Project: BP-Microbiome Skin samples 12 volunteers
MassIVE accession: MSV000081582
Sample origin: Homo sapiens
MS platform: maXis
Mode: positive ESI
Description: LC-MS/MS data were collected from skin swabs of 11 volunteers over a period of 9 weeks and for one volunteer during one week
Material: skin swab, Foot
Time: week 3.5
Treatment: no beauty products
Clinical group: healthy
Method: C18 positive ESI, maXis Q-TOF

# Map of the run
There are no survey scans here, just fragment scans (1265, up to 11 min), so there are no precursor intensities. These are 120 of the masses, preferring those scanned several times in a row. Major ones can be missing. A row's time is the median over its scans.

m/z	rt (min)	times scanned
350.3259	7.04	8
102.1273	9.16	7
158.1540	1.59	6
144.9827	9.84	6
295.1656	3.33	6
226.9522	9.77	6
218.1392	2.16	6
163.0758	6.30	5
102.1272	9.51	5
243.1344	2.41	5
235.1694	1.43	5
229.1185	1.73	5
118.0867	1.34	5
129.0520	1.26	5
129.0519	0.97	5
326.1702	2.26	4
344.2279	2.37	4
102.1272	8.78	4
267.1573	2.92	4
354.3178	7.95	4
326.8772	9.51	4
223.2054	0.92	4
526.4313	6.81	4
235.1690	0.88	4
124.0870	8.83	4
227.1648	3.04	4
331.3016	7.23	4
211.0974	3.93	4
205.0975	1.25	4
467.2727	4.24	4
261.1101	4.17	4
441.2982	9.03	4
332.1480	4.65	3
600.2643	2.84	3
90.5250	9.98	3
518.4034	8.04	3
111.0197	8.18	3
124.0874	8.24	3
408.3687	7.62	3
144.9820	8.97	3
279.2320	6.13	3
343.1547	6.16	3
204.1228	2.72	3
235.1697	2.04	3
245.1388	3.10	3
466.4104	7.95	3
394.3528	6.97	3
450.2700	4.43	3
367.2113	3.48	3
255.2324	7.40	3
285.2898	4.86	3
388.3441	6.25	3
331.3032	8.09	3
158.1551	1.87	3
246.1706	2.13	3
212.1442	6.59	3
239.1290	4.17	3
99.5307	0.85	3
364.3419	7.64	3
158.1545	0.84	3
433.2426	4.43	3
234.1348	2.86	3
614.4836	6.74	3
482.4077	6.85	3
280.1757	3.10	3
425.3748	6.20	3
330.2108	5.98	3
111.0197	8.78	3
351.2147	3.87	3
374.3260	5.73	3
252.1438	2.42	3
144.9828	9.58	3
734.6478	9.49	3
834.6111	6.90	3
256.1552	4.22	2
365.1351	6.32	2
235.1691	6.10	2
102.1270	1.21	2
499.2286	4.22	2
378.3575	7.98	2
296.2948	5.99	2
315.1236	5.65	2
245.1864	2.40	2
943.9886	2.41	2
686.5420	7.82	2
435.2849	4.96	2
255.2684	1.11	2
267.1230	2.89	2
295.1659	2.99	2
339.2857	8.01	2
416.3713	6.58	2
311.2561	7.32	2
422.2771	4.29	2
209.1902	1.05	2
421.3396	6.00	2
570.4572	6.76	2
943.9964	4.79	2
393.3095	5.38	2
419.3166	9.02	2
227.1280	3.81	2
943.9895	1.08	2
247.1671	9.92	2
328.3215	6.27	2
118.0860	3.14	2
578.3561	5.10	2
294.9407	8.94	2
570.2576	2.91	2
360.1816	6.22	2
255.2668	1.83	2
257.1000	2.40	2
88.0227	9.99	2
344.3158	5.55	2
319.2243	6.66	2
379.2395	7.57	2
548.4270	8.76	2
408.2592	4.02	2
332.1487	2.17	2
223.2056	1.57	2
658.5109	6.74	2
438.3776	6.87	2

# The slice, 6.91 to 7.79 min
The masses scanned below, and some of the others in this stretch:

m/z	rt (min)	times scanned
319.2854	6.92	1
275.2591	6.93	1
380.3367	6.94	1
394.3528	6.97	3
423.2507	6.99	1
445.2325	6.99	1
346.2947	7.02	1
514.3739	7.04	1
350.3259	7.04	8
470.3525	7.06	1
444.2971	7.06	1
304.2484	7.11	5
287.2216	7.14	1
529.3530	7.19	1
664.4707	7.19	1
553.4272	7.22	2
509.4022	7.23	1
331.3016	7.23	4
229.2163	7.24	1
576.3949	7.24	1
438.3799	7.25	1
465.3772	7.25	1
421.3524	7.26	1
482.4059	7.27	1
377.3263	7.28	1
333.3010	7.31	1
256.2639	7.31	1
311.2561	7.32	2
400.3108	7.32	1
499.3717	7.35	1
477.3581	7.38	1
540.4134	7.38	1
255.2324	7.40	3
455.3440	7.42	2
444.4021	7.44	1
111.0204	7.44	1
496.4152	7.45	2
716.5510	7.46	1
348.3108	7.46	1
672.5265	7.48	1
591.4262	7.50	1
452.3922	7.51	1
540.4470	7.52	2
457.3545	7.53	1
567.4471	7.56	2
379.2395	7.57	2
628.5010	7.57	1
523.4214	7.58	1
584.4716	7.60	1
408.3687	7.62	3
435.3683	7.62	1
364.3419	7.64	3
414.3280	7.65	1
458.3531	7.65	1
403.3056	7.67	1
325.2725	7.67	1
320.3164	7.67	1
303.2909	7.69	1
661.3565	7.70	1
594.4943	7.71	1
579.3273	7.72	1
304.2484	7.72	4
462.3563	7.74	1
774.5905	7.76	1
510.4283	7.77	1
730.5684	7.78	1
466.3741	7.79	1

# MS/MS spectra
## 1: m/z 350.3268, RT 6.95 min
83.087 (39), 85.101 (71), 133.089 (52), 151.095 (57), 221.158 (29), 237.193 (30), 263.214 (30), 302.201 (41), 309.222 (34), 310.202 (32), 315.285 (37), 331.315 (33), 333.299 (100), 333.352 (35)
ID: Tentative composition C19H44NO4+. Much of the strong signal is not assigned to this ion.

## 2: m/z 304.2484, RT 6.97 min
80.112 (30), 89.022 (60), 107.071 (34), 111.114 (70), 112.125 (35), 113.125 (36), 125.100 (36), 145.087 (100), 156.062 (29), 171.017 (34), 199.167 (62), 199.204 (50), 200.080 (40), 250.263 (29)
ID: Tentative composition C16H34NO4+. Much of the strong signal is not assigned to this ion.

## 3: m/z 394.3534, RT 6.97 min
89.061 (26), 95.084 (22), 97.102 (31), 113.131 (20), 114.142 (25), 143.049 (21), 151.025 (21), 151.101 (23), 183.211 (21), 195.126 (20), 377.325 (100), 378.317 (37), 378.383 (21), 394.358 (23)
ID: Composition C21H48NO5+; not identified further. This scan alone may not settle the call.

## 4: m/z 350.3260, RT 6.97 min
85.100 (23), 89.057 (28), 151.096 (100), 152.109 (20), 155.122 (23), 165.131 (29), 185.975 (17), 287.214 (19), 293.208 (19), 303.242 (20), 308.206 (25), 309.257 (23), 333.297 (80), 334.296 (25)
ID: Tentative composition C19H44NO4+.

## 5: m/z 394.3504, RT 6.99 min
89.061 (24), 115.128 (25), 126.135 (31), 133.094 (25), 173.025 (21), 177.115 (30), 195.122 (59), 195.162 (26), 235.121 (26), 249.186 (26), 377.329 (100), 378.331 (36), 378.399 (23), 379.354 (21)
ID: Tentative composition C21H48NO5+. This scan alone may not settle the call.

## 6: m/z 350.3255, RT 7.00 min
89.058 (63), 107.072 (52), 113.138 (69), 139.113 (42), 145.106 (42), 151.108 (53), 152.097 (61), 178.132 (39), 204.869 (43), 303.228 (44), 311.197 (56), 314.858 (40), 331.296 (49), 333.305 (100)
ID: Tentative composition C19H44NO4+. This scan alone may not settle the call. Much of the strong signal is not assigned to this ion.

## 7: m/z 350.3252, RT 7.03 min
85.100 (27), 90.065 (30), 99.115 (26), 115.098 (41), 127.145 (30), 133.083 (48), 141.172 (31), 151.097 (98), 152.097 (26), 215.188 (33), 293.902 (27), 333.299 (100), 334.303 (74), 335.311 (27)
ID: Tentative composition C19H44NO4+. Much of the strong signal is not assigned to this ion.

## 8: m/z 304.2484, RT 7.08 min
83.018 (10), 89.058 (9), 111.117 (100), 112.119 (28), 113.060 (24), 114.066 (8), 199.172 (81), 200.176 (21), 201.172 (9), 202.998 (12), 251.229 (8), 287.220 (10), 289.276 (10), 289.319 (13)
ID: Tentative composition C16H34NO4+.

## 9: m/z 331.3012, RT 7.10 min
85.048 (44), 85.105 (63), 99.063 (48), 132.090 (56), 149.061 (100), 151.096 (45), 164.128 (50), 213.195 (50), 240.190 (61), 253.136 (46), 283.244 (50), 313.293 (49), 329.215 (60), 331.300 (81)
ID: Unknown.

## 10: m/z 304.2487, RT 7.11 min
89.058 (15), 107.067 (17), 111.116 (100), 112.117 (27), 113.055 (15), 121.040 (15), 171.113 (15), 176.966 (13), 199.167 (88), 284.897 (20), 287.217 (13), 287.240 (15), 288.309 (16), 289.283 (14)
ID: Tentative composition C16H34NO4+.

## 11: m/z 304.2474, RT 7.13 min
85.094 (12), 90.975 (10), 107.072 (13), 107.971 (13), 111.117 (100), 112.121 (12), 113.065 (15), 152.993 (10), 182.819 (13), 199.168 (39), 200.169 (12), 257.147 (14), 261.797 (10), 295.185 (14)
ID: Tentative composition C16H34NO4+. This scan alone may not settle the call.
Fragment ions: 111.117 = C8H15+ | 199.168 = C12H23O2+

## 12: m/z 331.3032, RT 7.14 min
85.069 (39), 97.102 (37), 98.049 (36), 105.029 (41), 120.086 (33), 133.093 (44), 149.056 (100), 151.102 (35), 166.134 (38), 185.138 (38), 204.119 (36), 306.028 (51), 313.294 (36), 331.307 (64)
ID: Precursor loses H2O to 313.294. Low-mass fragments fit 97.102 C7H13+.

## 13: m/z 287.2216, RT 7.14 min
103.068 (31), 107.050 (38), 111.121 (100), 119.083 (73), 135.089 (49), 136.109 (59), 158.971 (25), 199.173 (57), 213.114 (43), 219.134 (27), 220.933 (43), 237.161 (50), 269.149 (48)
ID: Tentative composition C16H31O4+. Another ion of the same compound would help confirm this. Much of the strong signal is not assigned to this ion.

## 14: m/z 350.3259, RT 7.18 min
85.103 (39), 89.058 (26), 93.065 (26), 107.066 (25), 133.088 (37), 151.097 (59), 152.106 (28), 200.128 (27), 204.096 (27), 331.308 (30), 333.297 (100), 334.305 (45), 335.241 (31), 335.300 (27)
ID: Tentative composition C19H44NO4+. Much of the strong signal is not assigned to this ion.

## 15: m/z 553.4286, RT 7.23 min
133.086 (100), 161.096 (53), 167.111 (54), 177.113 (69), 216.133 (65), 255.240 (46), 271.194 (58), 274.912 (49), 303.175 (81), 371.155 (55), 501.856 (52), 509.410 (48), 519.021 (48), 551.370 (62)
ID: Tentative composition C29H61O9+. This scan alone may not settle the call. Much of the strong signal is not assigned to this ion.

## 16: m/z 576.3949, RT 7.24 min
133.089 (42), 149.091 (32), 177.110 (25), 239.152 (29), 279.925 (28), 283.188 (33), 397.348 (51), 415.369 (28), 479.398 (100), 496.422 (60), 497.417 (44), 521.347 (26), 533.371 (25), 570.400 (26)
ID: Low-mass fragments fit 149.091 C5H13N2O3+.

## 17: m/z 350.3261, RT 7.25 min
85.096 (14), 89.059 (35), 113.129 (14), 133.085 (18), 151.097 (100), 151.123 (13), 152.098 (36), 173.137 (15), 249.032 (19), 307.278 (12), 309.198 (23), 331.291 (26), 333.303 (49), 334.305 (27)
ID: [M+NH4]+ of C19H40O4; a weak lead is 2-[2-(2-tridecoxyethoxy)ethoxy]ethanol, CCCCCCCCCCCCCOCCOCCOCCO or something close to it.

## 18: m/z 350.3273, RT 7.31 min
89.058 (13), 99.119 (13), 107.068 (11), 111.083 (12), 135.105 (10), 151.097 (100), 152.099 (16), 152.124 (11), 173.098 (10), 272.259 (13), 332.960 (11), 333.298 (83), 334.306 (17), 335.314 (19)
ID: Tentative composition C19H44NO4+.
Ranked candidates for C19H40O4 [M+NH4]+: 2-[2-(2-tridecoxyethoxy)ethoxy]ethanol, CCCCCCCCCCCCCOCCOCCOCCO 0.42 | 2-[2-(2-tridecan-2-yloxyethoxy)ethoxy]ethanol, CCCCCCCCCCCC(C)OCCOCCOCCO 0.07 | other 0.51
Fragment ions: 151.097 = C6H15O4+ | 272.259 = C16H34NO2+ | 333.298 = C19H41O4+ (loss of NH3)

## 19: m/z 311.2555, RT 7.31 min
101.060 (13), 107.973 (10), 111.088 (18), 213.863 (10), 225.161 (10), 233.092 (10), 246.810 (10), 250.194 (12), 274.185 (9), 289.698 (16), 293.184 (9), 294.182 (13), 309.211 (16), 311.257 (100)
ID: Composition C17H36NaO3+; not identified further. Another ion of the same compound would help confirm this.

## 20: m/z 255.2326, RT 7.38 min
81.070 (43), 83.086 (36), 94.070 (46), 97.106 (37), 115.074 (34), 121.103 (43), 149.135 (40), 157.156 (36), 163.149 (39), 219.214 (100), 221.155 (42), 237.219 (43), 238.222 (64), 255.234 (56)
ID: Low-mass fragments fit 83.086 C6H11+, 81.070 C6H9+.

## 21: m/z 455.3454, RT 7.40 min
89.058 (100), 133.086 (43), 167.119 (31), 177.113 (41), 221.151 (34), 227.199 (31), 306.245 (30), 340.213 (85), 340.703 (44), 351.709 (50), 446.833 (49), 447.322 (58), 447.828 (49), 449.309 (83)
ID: Low-mass fragments fit 167.119 C9H15N2O+.

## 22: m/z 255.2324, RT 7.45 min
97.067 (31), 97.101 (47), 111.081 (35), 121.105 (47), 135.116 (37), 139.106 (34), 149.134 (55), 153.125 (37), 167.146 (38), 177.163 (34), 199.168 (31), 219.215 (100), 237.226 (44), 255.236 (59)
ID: Precursor loses C4H8 to 199.168. Low-mass fragments fit 97.101 C7H13+.

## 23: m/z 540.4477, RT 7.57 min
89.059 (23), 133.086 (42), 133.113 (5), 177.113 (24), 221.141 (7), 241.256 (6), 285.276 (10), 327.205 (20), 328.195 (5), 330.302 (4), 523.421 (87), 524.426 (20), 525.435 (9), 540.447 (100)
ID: Likely formula C28H58O8 ([M+NH4]+, ion C28H62NO8+). Likely class: Organooxygen compounds.
Ranked candidates for C28H58O8 [M+NH4]+: CCCCCCCCCCCCCCOCCOCCOCCOCCOCCOCCOCCO 0.52 | other 0.48
Fragment ions: 285.276 = C18H37O2+ | 328.195 = C13H30NO8+ | 523.421 = C28H59O8+ (loss of NH3) | 540.447 = precursor

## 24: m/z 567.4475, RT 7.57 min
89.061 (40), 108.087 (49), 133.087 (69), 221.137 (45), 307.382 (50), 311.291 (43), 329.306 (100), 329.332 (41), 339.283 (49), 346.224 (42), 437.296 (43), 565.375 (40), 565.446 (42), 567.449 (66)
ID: Tentative composition C30H63O9+. This scan alone may not settle the call. Much of the strong signal is not assigned to this ion.

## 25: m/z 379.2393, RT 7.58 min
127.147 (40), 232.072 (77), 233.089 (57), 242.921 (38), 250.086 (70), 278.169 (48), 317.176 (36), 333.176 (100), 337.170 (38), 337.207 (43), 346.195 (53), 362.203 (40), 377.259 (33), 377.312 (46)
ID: Tentative composition C24H31N2O2+.

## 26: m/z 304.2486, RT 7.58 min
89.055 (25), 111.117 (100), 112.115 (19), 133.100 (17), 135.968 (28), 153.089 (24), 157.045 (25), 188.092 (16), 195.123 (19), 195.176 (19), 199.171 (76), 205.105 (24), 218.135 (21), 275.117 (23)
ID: Tentative composition C16H34NO4+. Much of the strong signal is not assigned to this ion.

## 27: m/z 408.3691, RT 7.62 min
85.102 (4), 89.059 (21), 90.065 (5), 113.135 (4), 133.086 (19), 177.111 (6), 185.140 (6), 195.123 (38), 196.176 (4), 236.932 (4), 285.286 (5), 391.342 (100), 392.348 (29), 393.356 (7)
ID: [M+NH4]+ of C22H46O5; a weak lead is 2-[2-[2-(2-tetradecoxyethoxy)ethoxy]ethoxy]ethanol, CCCCCCCCCCCCCCOCCOCCOCCOCCO or something close to it. Likely class: Organooxygen compounds.
Fragment ions: 85.102 = C6H13+ | 195.123 = C8H19O5+ | 391.342 = C22H47O5+ (loss of NH3)

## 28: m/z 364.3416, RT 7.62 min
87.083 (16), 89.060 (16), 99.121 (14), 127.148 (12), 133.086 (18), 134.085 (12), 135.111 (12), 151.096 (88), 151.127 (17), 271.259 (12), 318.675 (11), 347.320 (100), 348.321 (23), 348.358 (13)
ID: Tentative composition C20H46NO4+. This scan alone may not settle the call.

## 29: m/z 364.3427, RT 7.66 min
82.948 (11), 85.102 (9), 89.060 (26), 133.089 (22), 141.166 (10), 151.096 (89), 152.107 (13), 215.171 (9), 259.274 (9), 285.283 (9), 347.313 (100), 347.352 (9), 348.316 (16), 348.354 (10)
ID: Likely formula C20H42O4 ([M+NH4]+, ion C20H46NO4+).
Ranked candidates for C20H42O4 [M+NH4]+: 2-[2-(2-tetradecoxyethoxy)ethoxy]ethanol, CCCCCCCCCCCCCCOCCOCCOCCO 0.45 | other 0.55
Fragment ions: 85.102 = C6H13+ | 151.096 = C6H15O4+ | 347.313 = C20H43O4+ (loss of NH3)

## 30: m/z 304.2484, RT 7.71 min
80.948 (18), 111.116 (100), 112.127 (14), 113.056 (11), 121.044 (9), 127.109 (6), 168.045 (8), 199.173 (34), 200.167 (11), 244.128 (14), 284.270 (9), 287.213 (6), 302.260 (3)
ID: Tentative composition C16H34NO4+.

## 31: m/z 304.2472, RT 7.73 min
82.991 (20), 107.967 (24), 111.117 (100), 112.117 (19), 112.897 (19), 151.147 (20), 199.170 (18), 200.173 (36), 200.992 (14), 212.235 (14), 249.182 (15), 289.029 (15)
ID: Tentative composition C16H34NO4+. This scan alone may not settle the call.

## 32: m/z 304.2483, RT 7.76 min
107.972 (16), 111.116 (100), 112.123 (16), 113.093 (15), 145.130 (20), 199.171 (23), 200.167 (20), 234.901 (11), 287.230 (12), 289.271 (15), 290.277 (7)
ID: Tentative composition C16H34NO4+.
Ranked candidates for C16H30O4 [M+NH4]+: 2,2,4-Trimethyl-1,3-pentadienol diisobutyrate, CC(C)C(=O)OCC(C)(C)C(OC(=O)C(C)C)C(C)C 0.47 | 2,4,4-trimethylpentane-1,3-diyl bis(2-methylpropanoate), CC(C)C(=O)OCC(C)C(OC(=O)C(C)C)C(C)(C)C 0.04 | other 0.49
Fragment ions: 111.116 = C8H15+ | 199.171 = C12H23O2+

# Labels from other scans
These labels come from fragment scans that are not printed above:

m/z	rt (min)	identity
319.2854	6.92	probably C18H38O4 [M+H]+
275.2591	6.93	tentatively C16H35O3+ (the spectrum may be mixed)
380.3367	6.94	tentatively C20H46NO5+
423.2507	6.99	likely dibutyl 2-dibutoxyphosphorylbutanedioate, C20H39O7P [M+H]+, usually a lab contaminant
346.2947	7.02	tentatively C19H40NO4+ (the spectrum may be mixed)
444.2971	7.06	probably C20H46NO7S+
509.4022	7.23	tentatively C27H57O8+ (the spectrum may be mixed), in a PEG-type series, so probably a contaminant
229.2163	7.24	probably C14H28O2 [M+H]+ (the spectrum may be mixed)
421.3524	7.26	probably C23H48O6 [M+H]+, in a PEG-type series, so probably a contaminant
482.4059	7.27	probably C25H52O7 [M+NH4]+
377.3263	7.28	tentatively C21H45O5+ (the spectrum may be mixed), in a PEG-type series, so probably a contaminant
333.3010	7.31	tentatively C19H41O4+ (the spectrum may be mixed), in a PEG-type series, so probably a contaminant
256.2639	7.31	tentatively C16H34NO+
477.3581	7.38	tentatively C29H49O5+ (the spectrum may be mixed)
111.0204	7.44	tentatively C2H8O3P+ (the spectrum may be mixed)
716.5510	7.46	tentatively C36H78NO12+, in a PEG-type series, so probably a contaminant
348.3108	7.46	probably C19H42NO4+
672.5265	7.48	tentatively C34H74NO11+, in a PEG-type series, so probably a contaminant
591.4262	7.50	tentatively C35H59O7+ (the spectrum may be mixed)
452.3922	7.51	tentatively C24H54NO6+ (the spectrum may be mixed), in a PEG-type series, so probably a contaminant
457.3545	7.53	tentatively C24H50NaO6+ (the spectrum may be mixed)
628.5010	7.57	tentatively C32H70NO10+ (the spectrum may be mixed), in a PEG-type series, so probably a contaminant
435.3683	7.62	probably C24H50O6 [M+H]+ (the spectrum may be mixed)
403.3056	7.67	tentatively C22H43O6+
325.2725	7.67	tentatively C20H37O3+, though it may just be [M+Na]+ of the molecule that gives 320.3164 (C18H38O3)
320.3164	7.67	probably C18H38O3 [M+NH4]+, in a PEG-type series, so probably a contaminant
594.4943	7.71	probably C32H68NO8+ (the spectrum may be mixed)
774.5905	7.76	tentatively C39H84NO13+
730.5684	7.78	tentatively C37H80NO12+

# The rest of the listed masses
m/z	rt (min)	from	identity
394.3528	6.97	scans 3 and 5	probably C21H48NO5+
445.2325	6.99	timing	probably [M+Na]+ of the molecule that gives 423.2507 (likely dibutyl 2-dibutoxyphosphorylbutanedioate), usually a lab contaminant
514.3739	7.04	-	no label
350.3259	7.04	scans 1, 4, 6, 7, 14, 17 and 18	tentatively 2-[2-(2-tridecoxyethoxy)ethoxy]ethanol or an isomer, C19H40O4 [M+NH4]+, usually a lab contaminant
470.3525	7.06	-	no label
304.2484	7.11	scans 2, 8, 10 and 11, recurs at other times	tentatively C16H34NO4+ (the spectrum may be mixed) (perhaps background, or a peak's tail)
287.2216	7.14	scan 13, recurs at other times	tentatively C16H31O4+ (the spectrum may be mixed) (perhaps background, or a peak's tail)
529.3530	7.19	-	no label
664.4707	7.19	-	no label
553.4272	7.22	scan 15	tentatively C29H61O9+ (the spectrum may be mixed), in a PEG-type series, so probably a contaminant
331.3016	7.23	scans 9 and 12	no label
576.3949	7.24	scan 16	no label
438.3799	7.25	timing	probably [M+NH4]+ of the molecule that gives 421.3524 (C23H48O6), in a PEG-type series, so probably a contaminant
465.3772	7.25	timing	probably [M+H]+ of the molecule that gives 482.4059 (C25H52O7)
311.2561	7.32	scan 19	probably C17H36NaO3+
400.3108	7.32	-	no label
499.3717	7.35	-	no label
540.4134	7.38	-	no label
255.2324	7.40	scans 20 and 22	no label
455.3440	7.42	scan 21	no label
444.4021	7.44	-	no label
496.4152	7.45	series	probably a PEG-type polymer or detergent, in a series with steps of C2H4O
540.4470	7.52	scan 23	probably C28H58O8 [M+NH4]+, in a PEG-type series, so probably a contaminant
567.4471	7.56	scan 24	tentatively C30H63O9+ (the spectrum may be mixed)
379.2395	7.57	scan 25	tentatively C24H31N2O2+
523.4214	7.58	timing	probably [M+H]+ of the molecule that gives 540.4470 (C28H58O8), in a PEG-type series, so probably a contaminant
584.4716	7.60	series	probably a PEG-type polymer or detergent, in a series with steps of C2H4O
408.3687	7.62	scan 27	tentatively 2-[2-[2-(2-tetradecoxyethoxy)ethoxy]ethoxy]ethanol or an isomer, C22H46O5 [M+NH4]+, usually a lab contaminant
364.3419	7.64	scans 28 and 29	probably C20H42O4 [M+NH4]+, in a PEG-type series, so probably a contaminant
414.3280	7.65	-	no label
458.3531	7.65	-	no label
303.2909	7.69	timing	probably [M+H]+ of the molecule that gives 320.3164 (C18H38O3), in a PEG-type series, so probably a contaminant
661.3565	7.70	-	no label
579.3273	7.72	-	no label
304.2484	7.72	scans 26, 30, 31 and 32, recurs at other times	tentatively C16H34NO4+ (the spectrum may be mixed) (perhaps background, or a peak's tail)
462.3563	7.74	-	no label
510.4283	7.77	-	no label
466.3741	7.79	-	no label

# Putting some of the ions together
- At 6.99 min, 2 masses probably come from one molecule, likely dibutyl 2-dibutoxyphosphorylbutanedioate (C20H39O7P), usually a lab contaminant: 423.2507 [M+H]+ and 445.2325 [M+Na]+.
- At 7.26 min, 2 masses probably come from one molecule, C23H48O6, in a PEG-type series, so probably a contaminant: 421.3524 [M+H]+ and 438.3799 [M+NH4]+.
- At 7.27 min, 2 masses probably come from one molecule, C25H52O7: 482.4059 [M+NH4]+ and 465.3772 [M+H]+.
- At 7.52 min, 2 masses probably come from one molecule, C28H58O8, in a PEG-type series, so probably a contaminant: 540.4470 [M+NH4]+ and 523.4214 [M+H]+.
- At 7.67 min, 2 masses probably come from one molecule, C18H38O3, in a PEG-type series, so probably a contaminant: 320.3164 [M+NH4]+ and 303.2909 [M+H]+.